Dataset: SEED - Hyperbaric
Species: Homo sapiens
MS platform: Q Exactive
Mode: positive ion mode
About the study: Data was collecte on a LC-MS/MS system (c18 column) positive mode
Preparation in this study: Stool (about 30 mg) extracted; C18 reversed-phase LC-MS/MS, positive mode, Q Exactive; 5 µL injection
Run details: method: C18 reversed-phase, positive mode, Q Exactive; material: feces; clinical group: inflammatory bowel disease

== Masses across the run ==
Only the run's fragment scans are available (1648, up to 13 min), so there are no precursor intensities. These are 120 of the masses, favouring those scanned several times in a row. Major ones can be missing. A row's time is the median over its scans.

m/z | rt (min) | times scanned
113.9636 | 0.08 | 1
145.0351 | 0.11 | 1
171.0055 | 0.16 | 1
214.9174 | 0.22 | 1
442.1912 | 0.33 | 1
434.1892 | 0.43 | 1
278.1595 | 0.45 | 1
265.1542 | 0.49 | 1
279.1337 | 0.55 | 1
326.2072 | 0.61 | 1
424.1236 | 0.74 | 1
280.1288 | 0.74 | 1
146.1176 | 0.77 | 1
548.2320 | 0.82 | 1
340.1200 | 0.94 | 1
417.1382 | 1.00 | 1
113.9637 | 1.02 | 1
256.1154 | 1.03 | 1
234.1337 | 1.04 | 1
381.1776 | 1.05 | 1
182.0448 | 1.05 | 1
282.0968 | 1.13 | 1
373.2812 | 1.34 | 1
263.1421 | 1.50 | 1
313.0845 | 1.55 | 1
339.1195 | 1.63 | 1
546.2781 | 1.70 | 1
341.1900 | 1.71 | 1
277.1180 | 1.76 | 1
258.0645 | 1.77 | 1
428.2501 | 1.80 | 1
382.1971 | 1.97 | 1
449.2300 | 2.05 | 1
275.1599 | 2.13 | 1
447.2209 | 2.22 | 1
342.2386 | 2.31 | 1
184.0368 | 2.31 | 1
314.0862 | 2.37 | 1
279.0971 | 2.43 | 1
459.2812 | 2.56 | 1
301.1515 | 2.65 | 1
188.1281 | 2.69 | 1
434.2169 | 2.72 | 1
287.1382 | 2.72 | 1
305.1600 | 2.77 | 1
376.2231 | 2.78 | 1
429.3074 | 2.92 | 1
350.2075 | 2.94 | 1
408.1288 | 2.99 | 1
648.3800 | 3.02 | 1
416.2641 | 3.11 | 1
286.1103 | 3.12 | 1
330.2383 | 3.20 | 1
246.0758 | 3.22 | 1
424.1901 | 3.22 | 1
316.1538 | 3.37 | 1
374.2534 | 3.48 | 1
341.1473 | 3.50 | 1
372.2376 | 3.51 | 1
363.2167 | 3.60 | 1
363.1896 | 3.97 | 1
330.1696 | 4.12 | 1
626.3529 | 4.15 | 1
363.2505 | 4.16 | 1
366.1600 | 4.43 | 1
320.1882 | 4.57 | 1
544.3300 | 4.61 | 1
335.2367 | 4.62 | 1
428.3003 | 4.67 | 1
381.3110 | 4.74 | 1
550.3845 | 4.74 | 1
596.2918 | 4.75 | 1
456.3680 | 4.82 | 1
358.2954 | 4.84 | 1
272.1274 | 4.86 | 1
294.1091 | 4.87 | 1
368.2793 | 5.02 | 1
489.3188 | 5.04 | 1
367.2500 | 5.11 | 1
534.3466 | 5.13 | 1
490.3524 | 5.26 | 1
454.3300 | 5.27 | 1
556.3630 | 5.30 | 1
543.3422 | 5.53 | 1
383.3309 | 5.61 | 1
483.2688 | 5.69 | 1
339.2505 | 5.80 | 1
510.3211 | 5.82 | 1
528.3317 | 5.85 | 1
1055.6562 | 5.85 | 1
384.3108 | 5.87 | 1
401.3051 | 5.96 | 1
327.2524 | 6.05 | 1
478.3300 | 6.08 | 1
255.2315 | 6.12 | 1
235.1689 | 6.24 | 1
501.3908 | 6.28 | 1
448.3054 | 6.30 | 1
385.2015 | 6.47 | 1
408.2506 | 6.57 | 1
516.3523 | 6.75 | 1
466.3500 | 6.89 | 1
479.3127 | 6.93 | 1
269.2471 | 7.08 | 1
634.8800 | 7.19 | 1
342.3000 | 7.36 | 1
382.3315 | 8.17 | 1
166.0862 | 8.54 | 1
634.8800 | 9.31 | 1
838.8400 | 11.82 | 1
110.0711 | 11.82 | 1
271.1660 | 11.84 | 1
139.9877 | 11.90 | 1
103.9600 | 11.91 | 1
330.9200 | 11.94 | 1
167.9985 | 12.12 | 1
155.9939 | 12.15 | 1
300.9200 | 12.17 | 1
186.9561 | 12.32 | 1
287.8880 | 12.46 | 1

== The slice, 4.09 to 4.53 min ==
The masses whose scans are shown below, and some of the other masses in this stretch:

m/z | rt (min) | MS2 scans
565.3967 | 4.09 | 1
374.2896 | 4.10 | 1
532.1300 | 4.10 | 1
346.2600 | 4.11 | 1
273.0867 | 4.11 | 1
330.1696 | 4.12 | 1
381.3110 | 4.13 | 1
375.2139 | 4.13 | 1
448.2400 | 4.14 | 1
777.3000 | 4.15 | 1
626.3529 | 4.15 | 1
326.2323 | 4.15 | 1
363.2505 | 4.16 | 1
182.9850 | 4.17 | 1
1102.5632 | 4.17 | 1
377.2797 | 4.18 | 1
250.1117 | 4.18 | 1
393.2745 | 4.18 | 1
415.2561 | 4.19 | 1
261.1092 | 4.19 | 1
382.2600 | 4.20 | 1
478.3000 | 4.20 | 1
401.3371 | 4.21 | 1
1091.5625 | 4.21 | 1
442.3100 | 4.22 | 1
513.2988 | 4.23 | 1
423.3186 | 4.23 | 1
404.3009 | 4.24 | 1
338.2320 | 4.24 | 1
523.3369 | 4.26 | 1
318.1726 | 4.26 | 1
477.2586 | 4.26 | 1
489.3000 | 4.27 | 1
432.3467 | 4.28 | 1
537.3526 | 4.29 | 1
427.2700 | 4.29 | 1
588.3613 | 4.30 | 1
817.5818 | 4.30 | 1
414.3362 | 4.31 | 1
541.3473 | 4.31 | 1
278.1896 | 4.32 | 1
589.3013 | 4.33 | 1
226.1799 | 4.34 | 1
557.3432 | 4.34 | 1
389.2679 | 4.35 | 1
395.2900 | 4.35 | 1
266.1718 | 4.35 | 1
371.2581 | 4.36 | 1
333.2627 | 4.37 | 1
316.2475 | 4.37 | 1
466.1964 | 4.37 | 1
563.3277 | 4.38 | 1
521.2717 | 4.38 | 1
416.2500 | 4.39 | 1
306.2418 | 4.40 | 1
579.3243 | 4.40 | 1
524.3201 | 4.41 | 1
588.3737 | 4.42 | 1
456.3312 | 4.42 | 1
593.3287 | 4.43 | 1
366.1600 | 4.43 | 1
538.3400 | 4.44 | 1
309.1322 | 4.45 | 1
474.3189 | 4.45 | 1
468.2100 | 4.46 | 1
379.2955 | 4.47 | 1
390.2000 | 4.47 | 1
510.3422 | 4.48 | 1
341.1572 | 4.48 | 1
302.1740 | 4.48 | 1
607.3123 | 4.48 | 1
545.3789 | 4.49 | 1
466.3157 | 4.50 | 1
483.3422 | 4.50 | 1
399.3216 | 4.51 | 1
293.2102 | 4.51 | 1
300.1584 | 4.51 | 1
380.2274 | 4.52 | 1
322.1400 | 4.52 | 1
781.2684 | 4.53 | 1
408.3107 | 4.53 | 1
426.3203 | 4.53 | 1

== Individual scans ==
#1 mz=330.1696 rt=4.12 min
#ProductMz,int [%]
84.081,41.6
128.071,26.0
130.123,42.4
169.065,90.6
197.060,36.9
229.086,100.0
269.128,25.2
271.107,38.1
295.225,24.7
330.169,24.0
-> Likely formula C19H23NO4 ([M+H]+, ion C19H24NO4+). Confidence 0.82.
Annotated peaks: 84.081 = C5H10N+; 128.071 = C6H10NO2+; 130.123 = C7H16NO+; 169.065 = C12H9O+; 197.060 = C13H9O2+; 229.086 = C14H13O3+; 330.169 = C19H24NO4+ precursor

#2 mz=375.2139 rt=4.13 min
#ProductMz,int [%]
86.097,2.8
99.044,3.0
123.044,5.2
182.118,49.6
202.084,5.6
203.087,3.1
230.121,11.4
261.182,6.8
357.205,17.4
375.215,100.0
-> Tentative composition C20H32NaO5+. A better scan would help confirm this.

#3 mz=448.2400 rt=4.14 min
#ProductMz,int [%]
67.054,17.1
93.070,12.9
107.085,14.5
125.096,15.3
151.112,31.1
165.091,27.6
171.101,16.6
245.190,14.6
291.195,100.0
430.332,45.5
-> Fragments with one fitting formula: 151.112 C10H15O+, 125.096 C8H13O+, 107.085 C8H11+, 93.070 C7H9+, 67.054 C5H7+.

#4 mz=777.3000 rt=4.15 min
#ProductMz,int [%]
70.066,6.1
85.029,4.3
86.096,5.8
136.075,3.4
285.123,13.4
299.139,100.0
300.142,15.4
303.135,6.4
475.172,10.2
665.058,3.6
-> Likely formula C39H44N4O13 ([M+H]+, ion C39H45N4O13+). Confidence 0.75. Likely class: Tetrapyrroles and derivatives.
Annotated peaks: 70.066 = C4H8N+; 85.029 = C4H5O2+; 86.096 = C5H12N+; 285.123 = C16H17N2O3+; 299.139 = C17H19N2O3+; 303.135 = C16H19N2O4+; 475.172 = C23H27N2O9+

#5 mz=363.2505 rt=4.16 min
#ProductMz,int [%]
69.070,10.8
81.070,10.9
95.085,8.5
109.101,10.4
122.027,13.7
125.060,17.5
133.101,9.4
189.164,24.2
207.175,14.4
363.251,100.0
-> Tentative composition C20H36NaO4+. Confidence 0.53.
Annotated peaks: 69.070 = C5H9+; 81.070 = C6H9+; 95.085 = C7H11+; 109.101 = C8H13+; 125.060 = C7H9O2+; 133.101 = C10H13+; 189.164 = C14H21+; 207.175 = C14H23O+; 363.251 = C20H36NaO4+ precursor

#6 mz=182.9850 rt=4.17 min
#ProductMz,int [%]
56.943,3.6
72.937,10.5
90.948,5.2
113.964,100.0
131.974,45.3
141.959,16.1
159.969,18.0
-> Likely inorganic or metal-containing ion. Confidence 0.80.

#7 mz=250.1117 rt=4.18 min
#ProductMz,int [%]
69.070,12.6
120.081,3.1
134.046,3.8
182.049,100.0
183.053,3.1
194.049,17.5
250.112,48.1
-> [M+H]+ of C11H15N5S; best candidate, uncertain: N-(3-methylbut-2-enyl)-2-methylsulfanyl-7H-purin-6-amine, CSc1nc(NCC=C(C)C)c2[nH]cnc2n1. Confidence 0.62.
Annotated peaks: 69.070 = C5H9+; 182.049 = C6H8N5S+ loss of C5H8; 194.049 = C7H8N5S+ loss of C4H8; 250.112 = C11H16N5S+ precursor
Chance of each structure for C11H15N5S [M+H]+: N-(3-methylbut-2-enyl)-2-methylsulfanyl-7H-purin-6-amine, CSc1nc(NCC=C(C)C)c2[nH]cnc2n1 (62%); something else (38%)

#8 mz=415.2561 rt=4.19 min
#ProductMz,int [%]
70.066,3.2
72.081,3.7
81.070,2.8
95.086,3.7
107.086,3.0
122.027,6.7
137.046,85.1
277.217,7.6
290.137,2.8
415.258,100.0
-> Composition C22H36N2NaO4+; not identified further. Another ion of the same compound would help confirm this.

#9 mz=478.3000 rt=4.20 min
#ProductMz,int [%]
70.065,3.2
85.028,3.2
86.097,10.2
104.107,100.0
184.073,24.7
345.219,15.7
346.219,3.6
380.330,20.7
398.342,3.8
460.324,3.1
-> Tentative composition C27H44NO4S+. A better scan would help confirm this. Confidence 0.64.
Annotated peaks: 86.097 = C5H12N+; 104.107 = C5H14NO+; 380.330 = C27H42N+ loss of H2O4S

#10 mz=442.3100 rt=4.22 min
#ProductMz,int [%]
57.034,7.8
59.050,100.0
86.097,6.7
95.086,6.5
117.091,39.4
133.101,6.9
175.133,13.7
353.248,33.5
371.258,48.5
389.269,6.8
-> Fragments with one fitting formula: 133.101 C10H13+, 117.091 C6H13O2+, 95.086 C7H11+, 86.097 C5H12N+, 59.050 C3H7O+, 57.034 C3H5O+.

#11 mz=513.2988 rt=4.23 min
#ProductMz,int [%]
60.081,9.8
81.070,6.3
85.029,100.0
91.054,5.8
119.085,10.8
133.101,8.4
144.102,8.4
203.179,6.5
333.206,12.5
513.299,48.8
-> Tentative formulas, best first: C26H45N2O6S+, score 0.59. If C26H45N2O6S+: fragments: 333.206 C20H29O4+, 203.179 C15H23+, 144.102 C7H14NO2+, 133.101 C10H13+, 119.085 C9H11+, 91.054 C7H7+, 85.029 C4H5O2+, 81.070 C6H9+, 60.081 C3H10N+.

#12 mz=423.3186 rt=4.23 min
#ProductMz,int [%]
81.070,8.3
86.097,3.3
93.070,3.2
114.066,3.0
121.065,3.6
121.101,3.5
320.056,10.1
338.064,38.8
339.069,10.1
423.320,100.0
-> Composition C22H44N2NaO4+; not identified further. Another ion of the same compound would help confirm this.

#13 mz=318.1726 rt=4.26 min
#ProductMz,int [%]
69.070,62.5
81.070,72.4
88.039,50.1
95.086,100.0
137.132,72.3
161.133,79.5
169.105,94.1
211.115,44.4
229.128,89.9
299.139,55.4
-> Likely formula C15H27NO4S ([M+H]+, ion C15H28NO4S+). Confidence 0.77.
Annotated peaks: 69.070 = C5H9+; 81.070 = C6H9+; 88.039 = C3H6NO2+; 95.086 = C7H11+; 137.132 = C10H17+; 161.133 = C12H17+; 169.105 = C10H17S+; 211.115 = C12H19OS+
Chance of each structure for C15H27NO4S [M+H]+: CCCCCC=CCCC(CC(=O)O)SCC(N)C(=O)O (in silico) (11%); something else (89%)

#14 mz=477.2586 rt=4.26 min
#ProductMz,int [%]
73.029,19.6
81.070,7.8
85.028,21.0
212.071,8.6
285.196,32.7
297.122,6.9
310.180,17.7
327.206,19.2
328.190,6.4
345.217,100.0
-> Likely formula C25H36N2O7 ([M+H]+, ion C25H37N2O7+). Confidence 0.82.
Annotated peaks: 73.029 = C3H5O2+; 81.070 = C6H9+; 85.028 = C4H5O2+; 212.071 = C13H10NO2+; 285.196 = C18H25N2O+; 310.180 = C20H24NO2+; 327.206 = C20H27N2O2+; 328.190 = C20H26NO3+; 345.217 = C20H29N2O3+

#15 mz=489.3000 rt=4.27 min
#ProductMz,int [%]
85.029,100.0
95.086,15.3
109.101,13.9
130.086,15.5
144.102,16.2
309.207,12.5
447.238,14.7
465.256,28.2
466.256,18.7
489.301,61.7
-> Fragments with one fitting formula: 109.101 C8H13+, 95.086 C7H11+, 85.029 C4H5O2+.

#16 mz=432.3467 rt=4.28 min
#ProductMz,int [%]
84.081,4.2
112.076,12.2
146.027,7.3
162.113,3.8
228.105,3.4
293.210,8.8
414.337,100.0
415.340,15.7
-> [M+H]+ of C27H45NO3; a weak lead is CC1CNC2C(C)C3C(CC4C5CCC6CC(O)CCC6(C)C5CCC43C)OC2(O)C1 or something close to it. Confidence 0.51. Likely class: Steroids and steroid derivatives.
Annotated peaks: 84.081 = C5H10N+; 112.076 = C6H10NO+; 293.210 = C18H29O3+; 414.337 = C27H44NO2+ loss of H2O
Chance of each structure for C27H45NO3 [M+H]+: CC1CNC2C(C)C3C(CC4C5CCC6CC(O)CCC6(C)C5CCC43C)OC2(O)C1 (35%); CC1CNC2(CC1O)OC1CC3C4CCC5CC(O)CCC5(C)C4CCC3(C)C1C2C (6%); Peimine, CC1CCC2N(C1)CC1C3CC4C(CC(O)C5CC(O)CCC54C)C3CCC1C2(C)O (3%); something else (56%)

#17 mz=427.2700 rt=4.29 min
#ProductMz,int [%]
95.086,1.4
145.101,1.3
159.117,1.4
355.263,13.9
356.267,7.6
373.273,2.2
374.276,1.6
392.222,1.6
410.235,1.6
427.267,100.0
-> Fragments with one fitting formula: 159.117 C12H15+, 145.101 C11H13+, 95.086 C7H11+.

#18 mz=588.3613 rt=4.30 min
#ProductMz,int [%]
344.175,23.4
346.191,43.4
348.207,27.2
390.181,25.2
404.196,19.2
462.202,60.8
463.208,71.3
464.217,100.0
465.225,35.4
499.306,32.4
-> Composition C30H51N3NaO7+; not identified further. Another ion of the same compound would help confirm this. Much of the strong signal is not assigned to this ion.

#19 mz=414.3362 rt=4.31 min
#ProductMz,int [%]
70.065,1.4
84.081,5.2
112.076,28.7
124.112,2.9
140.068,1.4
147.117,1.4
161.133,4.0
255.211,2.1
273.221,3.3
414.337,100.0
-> Comes out with scan 16, and together they fit one molecule, C27H45NO3, as [M+H]+ there and [M+H-H2O]+ here. So this ion is probably C27H44NO2+.
Annotated peaks: 70.065 = C4H8N+; 84.081 = C5H10N+; 112.076 = C6H10NO+; 124.112 = C8H14N+; 147.117 = C11H15+; 161.133 = C12H17+; 255.211 = C19H27+; 273.221 = C19H29O+; 414.337 = C27H44NO2+ precursor
Chance of each structure for C27H43NO2 [M+H]+: CC1C=CC2(NC1)OC1CC3C4CCC5CC(O)CCC5(C)C4CCC3(C)C1C2C (in silico) (11%); CC1CNC2=C(C1)OC1CC3C4CCC5CC(O)CCC5(C)C4CCC3(C)C1C2C (6%); CC1CN=C(C(C)C2CCC3C4CCC5CC(O)CCC5(C)C4CCC23C)C(=O)C1 (5%); something else (78%)

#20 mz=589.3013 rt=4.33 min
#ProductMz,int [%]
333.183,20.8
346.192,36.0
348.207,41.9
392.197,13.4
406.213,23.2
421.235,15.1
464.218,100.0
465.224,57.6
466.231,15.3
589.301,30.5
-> Likely formula C33H40N4O6 ([M+H]+, ion C33H41N4O6+). Confidence 0.84. Likely class: Tetrapyrroles and derivatives.
Annotated peaks: 333.183 = C21H23N3O+•; 346.192 = C22H24N3O+; 348.207 = C22H26N3O+; 392.197 = C23H26N3O3+; 406.213 = C24H28N3O3+; 421.235 = C22H33N2O6+; 464.218 = C26H30N3O5+; 465.224 = C26H31N3O5+•; 589.301 = C33H41N4O6+ precursor
Chance of each structure for C33H40N4O6 [M+H]+: CC=C1C(=CC2=NC(=Cc3[nH]c(CC4NC(=O)C(CC)=C4C)c(C)c3CCC(=O)O)C(CCC(=O)O)=C2C)NC(=O)C1C (in silico) (10%); something else (90%)

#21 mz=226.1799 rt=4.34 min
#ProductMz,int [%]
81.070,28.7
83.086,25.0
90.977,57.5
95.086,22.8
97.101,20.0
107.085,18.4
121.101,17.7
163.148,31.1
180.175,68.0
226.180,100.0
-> Tentative composition C13H24NO2+. Confidence 0.88.
Annotated peaks: 81.070 = C6H9+; 83.086 = C6H11+; 95.086 = C7H11+; 97.101 = C7H13+; 107.085 = C8H11+; 121.101 = C9H13+; 163.148 = C12H19+ loss of CH5NO2; 180.175 = C12H22N+ loss of CH2O2; 226.180 = C13H24NO2+ precursor

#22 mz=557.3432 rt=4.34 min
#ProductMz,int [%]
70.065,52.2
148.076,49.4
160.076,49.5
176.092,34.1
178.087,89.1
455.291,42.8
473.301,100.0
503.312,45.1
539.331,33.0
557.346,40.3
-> Likely formula C28H48N2O9 ([M+H]+, ion C28H49N2O9+). Confidence 0.71.
Annotated peaks: 70.065 = C4H8N+; 148.076 = C9H10NO+; 160.076 = C10H10NO+; 176.092 = C7H14NO4+; 178.087 = C10H12NO2+; 455.291 = C27H39N2O4+; 473.301 = C27H41N2O5+; 503.312 = C28H43N2O6+ loss of 3 H2O; 539.331 = C28H47N2O8+ loss of H2O; 557.346 = C28H49N2O9+ precursor

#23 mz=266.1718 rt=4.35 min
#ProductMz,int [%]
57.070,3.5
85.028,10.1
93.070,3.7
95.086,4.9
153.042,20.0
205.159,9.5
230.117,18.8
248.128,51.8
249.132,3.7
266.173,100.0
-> Composition C13H25NNaO3+; not identified further. Another ion of the same compound would help confirm this.

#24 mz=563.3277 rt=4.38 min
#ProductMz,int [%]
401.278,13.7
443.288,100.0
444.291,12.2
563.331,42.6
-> Likely formula C28H48N2O8 ([M+Na]+, ion C28H48N2NaO8+). Confidence 0.79.
Annotated peaks: 401.278 = C22H38N2NaO3+; 443.288 = C24H40N2NaO4+; 563.331 = C28H48N2NaO8+ precursor

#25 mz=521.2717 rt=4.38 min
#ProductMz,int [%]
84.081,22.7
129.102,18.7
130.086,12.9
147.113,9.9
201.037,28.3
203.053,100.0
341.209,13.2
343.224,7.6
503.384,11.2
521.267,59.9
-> Losses from the precursor: C6H12O6 to 341.209. Fragments with one fitting formula: 130.086 C6H12NO2+, 129.102 C6H13N2O+, 84.081 C5H10N+. Tentative formulas, best first: C24H37N6O7+, score 0.11.

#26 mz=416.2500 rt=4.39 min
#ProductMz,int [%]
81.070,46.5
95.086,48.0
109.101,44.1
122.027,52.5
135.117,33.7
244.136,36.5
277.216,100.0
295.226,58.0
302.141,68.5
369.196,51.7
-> Fragments with one fitting formula: 135.117 C10H15+, 109.101 C8H13+, 95.086 C7H11+, 81.070 C6H9+.

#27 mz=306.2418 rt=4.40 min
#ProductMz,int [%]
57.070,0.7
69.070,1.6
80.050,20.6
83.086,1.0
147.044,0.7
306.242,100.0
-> Likely formula C19H32NO2 ([M]+, ion C19H32NO2+). Confidence 0.79.
Annotated peaks: 69.070 = C5H9+; 80.050 = C5H6N+; 83.086 = C6H11+; 306.242 = C19H32NO2+ precursor
Chance of each structure for C19H32NO2 [M]+: 14-pyridin-1-ium-1-yltetradecanoic acid, O=C(O)CCCCCCCCCCCCC[n+]1ccccc1 (50%); something else (50%)

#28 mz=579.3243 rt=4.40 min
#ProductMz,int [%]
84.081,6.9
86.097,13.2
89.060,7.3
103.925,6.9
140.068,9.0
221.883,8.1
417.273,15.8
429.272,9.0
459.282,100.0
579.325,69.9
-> Elutes with scan 22, and together they fit one molecule, C28H48N2O9, as [M+H]+ there and [M+Na]+ here. The ion is then C28H48N2NaO9+.
Annotated peaks: 84.081 = C5H10N+; 86.097 = C5H12N+; 89.060 = C4H9O2+; 140.068 = C5H11NNaO2+; 417.273 = C22H38N2NaO4+; 429.272 = C23H38N2NaO4+; 459.282 = C24H40N2NaO5+; 579.325 = C28H48N2NaO9+ precursor

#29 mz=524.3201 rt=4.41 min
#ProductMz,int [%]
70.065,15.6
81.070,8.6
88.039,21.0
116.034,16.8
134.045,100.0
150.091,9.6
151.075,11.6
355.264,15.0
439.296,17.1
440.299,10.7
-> [M+H]+ of C28H45NO8; a weak lead is Asp-CA, CC(CCC(=O)NC(CC(=O)O)C(=O)O)C1CCC2C3C(O)CC4CC(O)CCC4(C)C3CC(O)C12C or something close to it. Confidence 0.66. Likely class: Steroids and steroid derivatives.
Annotated peaks: 70.065 = C4H8N+; 81.070 = C6H9+; 88.039 = C3H6NO2+; 116.034 = C4H6NO3+; 134.045 = C4H8NO4+; 150.091 = C9H12NO+; 151.075 = C9H11O2+; 355.264 = C24H35O2+

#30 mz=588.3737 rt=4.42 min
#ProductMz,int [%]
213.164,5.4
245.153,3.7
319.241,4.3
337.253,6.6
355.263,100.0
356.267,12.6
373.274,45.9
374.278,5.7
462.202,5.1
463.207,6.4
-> Likely formula C30H50O10 ([M+NH4]+, ion C30H54NO10+). Much of the strong signal is not assigned to this ion.

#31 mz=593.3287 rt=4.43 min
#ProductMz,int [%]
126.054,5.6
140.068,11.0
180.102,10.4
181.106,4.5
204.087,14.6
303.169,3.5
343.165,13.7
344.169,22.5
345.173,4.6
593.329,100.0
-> Appears at about the same time as scan 30, and together they fit one molecule, C30H50O10, as [M+NH4]+ there and [M+Na]+ here. Going by this scan only: No annotation.

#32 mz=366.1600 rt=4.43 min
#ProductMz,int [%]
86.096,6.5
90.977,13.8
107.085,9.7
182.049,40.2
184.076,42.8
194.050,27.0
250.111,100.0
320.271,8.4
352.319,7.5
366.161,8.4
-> Fragments with one fitting formula: 107.085 C8H11+, 86.096 C5H12N+. Tentative formulas, best first: C23H25ClNO+, score 0.12.

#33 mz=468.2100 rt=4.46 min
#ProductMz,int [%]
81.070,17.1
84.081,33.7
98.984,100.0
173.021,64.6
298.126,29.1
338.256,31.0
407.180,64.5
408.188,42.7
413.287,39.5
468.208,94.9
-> Fragments with one fitting formula: 84.081 C5H10N+, 81.070 C6H9+.

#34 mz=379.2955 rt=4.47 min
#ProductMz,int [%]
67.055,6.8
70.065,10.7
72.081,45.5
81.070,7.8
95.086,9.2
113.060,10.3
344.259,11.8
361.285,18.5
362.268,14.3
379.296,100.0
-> Likely formula C22H38N2O3 ([M+H]+, ion C22H39N2O3+). Confidence 0.84.
Annotated peaks: 67.055 = C5H7+; 70.065 = C4H8N+; 72.081 = C4H10N+; 81.070 = C6H9+; 95.086 = C7H11+; 113.060 = C6H9O2+; 344.259 = C22H34NO2+ loss of H2O + NH3; 361.285 = C22H37N2O2+ loss of H2O; 362.268 = C22H36NO3+ loss of NH3; 379.296 = C22H39N2O3+ precursor

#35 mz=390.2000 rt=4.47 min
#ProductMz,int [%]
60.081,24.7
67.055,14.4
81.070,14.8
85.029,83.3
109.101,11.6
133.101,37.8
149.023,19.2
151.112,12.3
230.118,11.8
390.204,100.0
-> Fragments with one fitting formula: 151.112 C10H15O+, 133.101 C10H13+, 109.101 C8H13+, 85.029 C4H5O2+, 81.070 C6H9+, 67.055 C5H7+, 60.081 C3H10N+.

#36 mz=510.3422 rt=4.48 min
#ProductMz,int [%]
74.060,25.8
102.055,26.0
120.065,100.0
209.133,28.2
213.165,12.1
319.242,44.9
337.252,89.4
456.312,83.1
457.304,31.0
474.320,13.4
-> Tentative: Thr-CA (C28H47NO7, [M+H]+), CC(O)C(NC(=O)CCC(C)C1CCC2C3C(O)CC4CC(O)CCC4(C)C3CC(O)C12C)C(=O)O, or a close isomer. Could also be Thr-bMCA (CC(O)C(NC(=O)CCC(C)C1CCC2C3C(O)C(O)C4CC(O)CCC4(C)C3CCC12C)C(=O)O).
Annotated peaks: 102.055 = C4H8NO2+; 120.065 = C4H10NO3+; 209.133 = C16H17+; 213.165 = C16H21+; 456.312 = C28H42NO4+ loss of 3 H2O; 474.320 = C28H44NO5+ loss of 2 H2O

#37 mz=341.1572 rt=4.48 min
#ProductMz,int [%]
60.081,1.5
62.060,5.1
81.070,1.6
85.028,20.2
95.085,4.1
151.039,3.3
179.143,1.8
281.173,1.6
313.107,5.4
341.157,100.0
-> Fragments with one fitting formula: 95.085 C7H11+, 85.028 C4H5O2+, 81.070 C6H9+, 62.060 C2H8NO+, 60.081 C3H10N+.

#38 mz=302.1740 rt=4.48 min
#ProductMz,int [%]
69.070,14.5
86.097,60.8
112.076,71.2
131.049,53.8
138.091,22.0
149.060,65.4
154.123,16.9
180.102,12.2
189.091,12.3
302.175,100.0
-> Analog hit: Piperanine | O=C(C=CCCc1ccc2c(c1)OCO2)N1CCCCC1 | [M+H]+ | delta +14.0157 | +CH2. 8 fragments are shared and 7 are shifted. So [M+H]+ of C18H23NO3. The scaffold is a hypothesis.
Annotated peaks: 69.070 = C5H9+; 86.097 = C5H12N+; 112.076 = C6H10NO+; 131.049 = C9H7O+; 138.091 = C8H12NO+; 149.060 = C9H9O2+; 154.123 = C9H16NO+; 189.091 = C12H13O2+; 302.175 = C18H24NO3+ precursor

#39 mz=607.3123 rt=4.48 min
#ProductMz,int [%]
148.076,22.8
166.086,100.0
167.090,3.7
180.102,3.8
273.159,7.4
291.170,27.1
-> Tentative composition C33H43N4O7+. Confidence 0.88. Likely class: Tetrapyrroles and derivatives.
Annotated peaks: 148.076 = C9H10NO+; 166.086 = C9H12NO2+; 273.159 = C16H21N2O2+; 291.170 = C16H23N2O3+

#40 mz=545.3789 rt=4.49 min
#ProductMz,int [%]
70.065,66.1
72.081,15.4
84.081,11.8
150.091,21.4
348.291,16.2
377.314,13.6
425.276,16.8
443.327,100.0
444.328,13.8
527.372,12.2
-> Likely formula C28H52N2O8 ([M+H]+, ion C28H53N2O8+). Confidence 0.82.
Annotated peaks: 70.065 = C4H8N+; 72.081 = C4H10N+; 84.081 = C5H10N+; 150.091 = C9H12NO+; 348.291 = C22H38NO2+; 425.276 = C23H39NO6+•; 443.327 = C27H43N2O3+

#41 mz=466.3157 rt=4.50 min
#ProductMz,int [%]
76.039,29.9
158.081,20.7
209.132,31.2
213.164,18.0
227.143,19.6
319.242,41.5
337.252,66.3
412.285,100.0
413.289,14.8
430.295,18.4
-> glycocholic acid, C26H43NO6, [M+H]+, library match (level 2). SMILES C(O)(CCC(C)C1CCC2C3C(O)CC4CC(O)CCC4(C)C3CC(O)C12C)=NCC(=O)O. Class: Steroids and steroid derivatives.
Annotated peaks: 76.039 = C2H6NO2+; 158.081 = C7H12NO3+ (*C(C)CCC(O)=NCC(=O)O); 209.132 = C16H17+; 213.164 = C16H21+; 227.143 = C16H19O+; 319.242 = C24H31+; 337.252 = C24H33O+; 412.285 = C26H38NO3+ loss of 3 H2O; 430.295 = C26H40NO4+ loss of 2 H2O

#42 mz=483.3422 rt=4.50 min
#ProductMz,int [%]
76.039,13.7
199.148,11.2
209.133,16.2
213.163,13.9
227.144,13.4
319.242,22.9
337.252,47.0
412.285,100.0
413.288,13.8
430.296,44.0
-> Comes out with scan 41, and the two masses fit one molecule, C26H43NO6, as [M+H]+ there and [M+NH4]+ here. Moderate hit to glycocholic acid, C12C(O)CC3CC(O)CCC3(C)C1CC(O)C1(C)C(C(C)CCC(O)=NCC(=O)O)CCC21; C26H43NO6 as [M+NH4]+. The formula is firmer than the structure.
Annotated peaks: 76.039 = C2H6NO2+; 199.148 = C15H19+; 209.133 = C16H17+; 213.163 = C16H21+; 227.144 = C16H19O+; 319.242 = C24H31+; 337.252 = C24H33O+; 412.285 = C26H38NO3+; 430.296 = C26H40NO4+ loss of 2 H2O + NH3

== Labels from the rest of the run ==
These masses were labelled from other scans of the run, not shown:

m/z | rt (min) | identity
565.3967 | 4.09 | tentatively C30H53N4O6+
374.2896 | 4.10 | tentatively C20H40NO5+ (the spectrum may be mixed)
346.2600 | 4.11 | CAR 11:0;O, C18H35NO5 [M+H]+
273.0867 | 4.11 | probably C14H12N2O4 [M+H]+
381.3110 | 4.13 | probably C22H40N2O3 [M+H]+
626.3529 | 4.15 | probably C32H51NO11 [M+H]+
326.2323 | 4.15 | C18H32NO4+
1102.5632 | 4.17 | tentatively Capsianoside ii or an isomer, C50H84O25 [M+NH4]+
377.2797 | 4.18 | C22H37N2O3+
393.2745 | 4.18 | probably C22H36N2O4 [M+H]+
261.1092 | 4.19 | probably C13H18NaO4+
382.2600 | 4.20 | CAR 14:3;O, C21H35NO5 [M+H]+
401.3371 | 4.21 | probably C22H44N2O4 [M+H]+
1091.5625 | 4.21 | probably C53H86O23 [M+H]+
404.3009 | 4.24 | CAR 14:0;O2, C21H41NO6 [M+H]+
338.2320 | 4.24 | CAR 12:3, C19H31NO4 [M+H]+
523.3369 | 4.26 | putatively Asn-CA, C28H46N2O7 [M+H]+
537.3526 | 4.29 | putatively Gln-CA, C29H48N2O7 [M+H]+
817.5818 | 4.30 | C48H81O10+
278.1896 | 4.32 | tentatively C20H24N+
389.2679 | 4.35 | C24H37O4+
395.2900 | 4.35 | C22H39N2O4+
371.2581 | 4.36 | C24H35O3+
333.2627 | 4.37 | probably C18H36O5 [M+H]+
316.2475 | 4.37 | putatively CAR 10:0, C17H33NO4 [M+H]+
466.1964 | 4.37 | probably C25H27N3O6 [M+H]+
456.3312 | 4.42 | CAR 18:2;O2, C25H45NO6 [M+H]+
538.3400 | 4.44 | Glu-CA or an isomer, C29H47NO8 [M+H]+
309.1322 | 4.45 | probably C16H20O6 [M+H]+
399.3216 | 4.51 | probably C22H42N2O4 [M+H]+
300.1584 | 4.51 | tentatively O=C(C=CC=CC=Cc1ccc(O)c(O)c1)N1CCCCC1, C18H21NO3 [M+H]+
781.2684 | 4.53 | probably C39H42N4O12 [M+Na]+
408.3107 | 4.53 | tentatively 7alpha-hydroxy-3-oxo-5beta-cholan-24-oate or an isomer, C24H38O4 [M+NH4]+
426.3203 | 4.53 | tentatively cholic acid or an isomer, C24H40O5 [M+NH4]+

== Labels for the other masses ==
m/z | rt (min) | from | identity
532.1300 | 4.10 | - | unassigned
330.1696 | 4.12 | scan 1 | probably C19H23NO4 [M+H]+
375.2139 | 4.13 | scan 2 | tentatively C20H32NaO5+
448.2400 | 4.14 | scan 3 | unassigned
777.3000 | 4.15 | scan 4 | probably C39H44N4O13 [M+H]+
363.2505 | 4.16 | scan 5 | tentatively C20H36NaO4+
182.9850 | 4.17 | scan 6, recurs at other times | probably an inorganic or metal-containing ion (perhaps background, or a peak's tail)
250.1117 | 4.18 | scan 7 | tentatively N-(3-methylbut-2-enyl)-2-methylsulfanyl-7H-purin-6-amine, C11H15N5S [M+H]+
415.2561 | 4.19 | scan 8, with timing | probably [M+Na]+ of the molecule that gives 393.2745 (C22H36N2O4)
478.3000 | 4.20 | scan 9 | tentatively C27H44NO4S+
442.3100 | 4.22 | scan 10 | unassigned
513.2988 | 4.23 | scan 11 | unassigned
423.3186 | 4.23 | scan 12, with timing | probably [M+Na]+ of the molecule that gives 401.3371 (C22H44N2O4)
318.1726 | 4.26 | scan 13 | probably C15H27NO4S [M+H]+
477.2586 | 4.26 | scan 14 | probably C25H36N2O7 [M+H]+
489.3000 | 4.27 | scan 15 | unassigned
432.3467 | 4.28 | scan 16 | tentatively CC1CNC2C(C)C3C(CC4C5CCC6CC(O)CCC6(C)C5CCC43C)OC2(O)C1 or an isomer, C27H45NO3 [M+H]+
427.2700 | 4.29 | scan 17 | unassigned
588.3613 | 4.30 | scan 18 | probably C30H51N3NaO7+ (the spectrum may be mixed)
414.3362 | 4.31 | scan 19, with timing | probably [M+H-H2O]+ of the molecule that gives 432.3467 (C27H45NO3)
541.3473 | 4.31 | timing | probably [M+H]+ of the molecule that gives 563.3277 (C28H48N2O8)
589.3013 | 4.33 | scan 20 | probably C33H40N4O6 [M+H]+
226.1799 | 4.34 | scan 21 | tentatively C13H24NO2+
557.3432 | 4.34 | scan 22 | probably C28H48N2O9 [M+H]+
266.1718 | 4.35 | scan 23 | probably C13H25NNaO3+
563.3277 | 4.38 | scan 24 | probably C28H48N2O8 [M+Na]+
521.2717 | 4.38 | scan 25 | unassigned
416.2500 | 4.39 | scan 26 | unassigned
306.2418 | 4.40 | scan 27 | probably C19H32NO2 [M]+
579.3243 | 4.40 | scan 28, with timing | probably [M+Na]+ of the molecule that gives 557.3432 (C28H48N2O9)
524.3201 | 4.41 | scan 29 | tentatively Asp-CA or an isomer, C28H45NO8 [M+H]+
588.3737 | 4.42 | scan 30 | probably C30H50O10 [M+NH4]+ (the spectrum may be mixed)
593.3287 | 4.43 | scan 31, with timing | probably [M+Na]+ of the molecule that gives 588.3737 (C30H50O10)
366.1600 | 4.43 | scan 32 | unassigned
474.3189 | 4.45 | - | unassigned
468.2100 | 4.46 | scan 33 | unassigned
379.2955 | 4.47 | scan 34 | probably C22H38N2O3 [M+H]+
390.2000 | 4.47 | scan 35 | unassigned
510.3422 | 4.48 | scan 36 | tentatively Thr-CA or an isomer, C28H47NO7 [M+H]+
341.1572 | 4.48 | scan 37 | unassigned
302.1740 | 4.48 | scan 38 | probably C18H23NO3 [M+H]+
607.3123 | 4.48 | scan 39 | tentatively C33H43N4O7+
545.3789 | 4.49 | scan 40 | probably C28H52N2O8 [M+H]+
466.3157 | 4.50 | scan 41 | putatively glycocholic acid, C26H43NO6 [M+H]+
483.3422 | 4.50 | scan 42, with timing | probably [M+NH4]+ of the molecule that gives 466.3157 (putatively glycocholic acid)
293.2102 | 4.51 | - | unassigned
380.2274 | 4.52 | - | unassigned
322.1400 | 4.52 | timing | probably [M+Na]+ of the molecule that gives 300.1584 (tentatively O=C(C=CC=CC=Cc1ccc(O)c(O)c1)N1CCCCC1)

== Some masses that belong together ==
- At 4.18 min, 2 masses probably come from one molecule, C22H36N2O4: 393.2745 [M+H]+ and 415.2561 [M+Na]+.
- At 4.21 min, 2 masses probably come from one molecule, C22H44N2O4: 401.3371 [M+H]+ and 423.3186 [M+Na]+.
- At 4.28 min, 2 masses probably come from one molecule, tentatively CC1CNC2C(C)C3C(CC4C5CCC6CC(O)CCC6(C)C5CCC43C)OC2(O)C1 or an isomer (C27H45NO3): 432.3467 [M+H]+ and 414.3362 [M+H-H2O]+.
- At 4.34 min, 2 masses probably come from one molecule, C28H48N2O9: 557.3432 [M+H]+ and 579.3243 [M+Na]+.
- At 4.38 min, 2 masses probably come from one molecule, C28H48N2O8: 563.3277 [M+Na]+ and 541.3473 [M+H]+.
- At 4.42 min, 2 masses probably come from one molecule, C30H50O10: 588.3737 [M+NH4]+ and 593.3287 [M+Na]+.
- At 4.50 min, 2 masses probably come from one molecule, putatively glycocholic acid (C26H43NO6): 466.3157 [M+H]+ and 483.3422 [M+NH4]+.
- At 4.51 min, 2 masses probably come from one molecule, tentatively O=C(C=CC=CC=Cc1ccc(O)c(O)c1)N1CCCCC1 (C18H21NO3): 300.1584 [M+H]+ and 322.1400 [M+Na]+.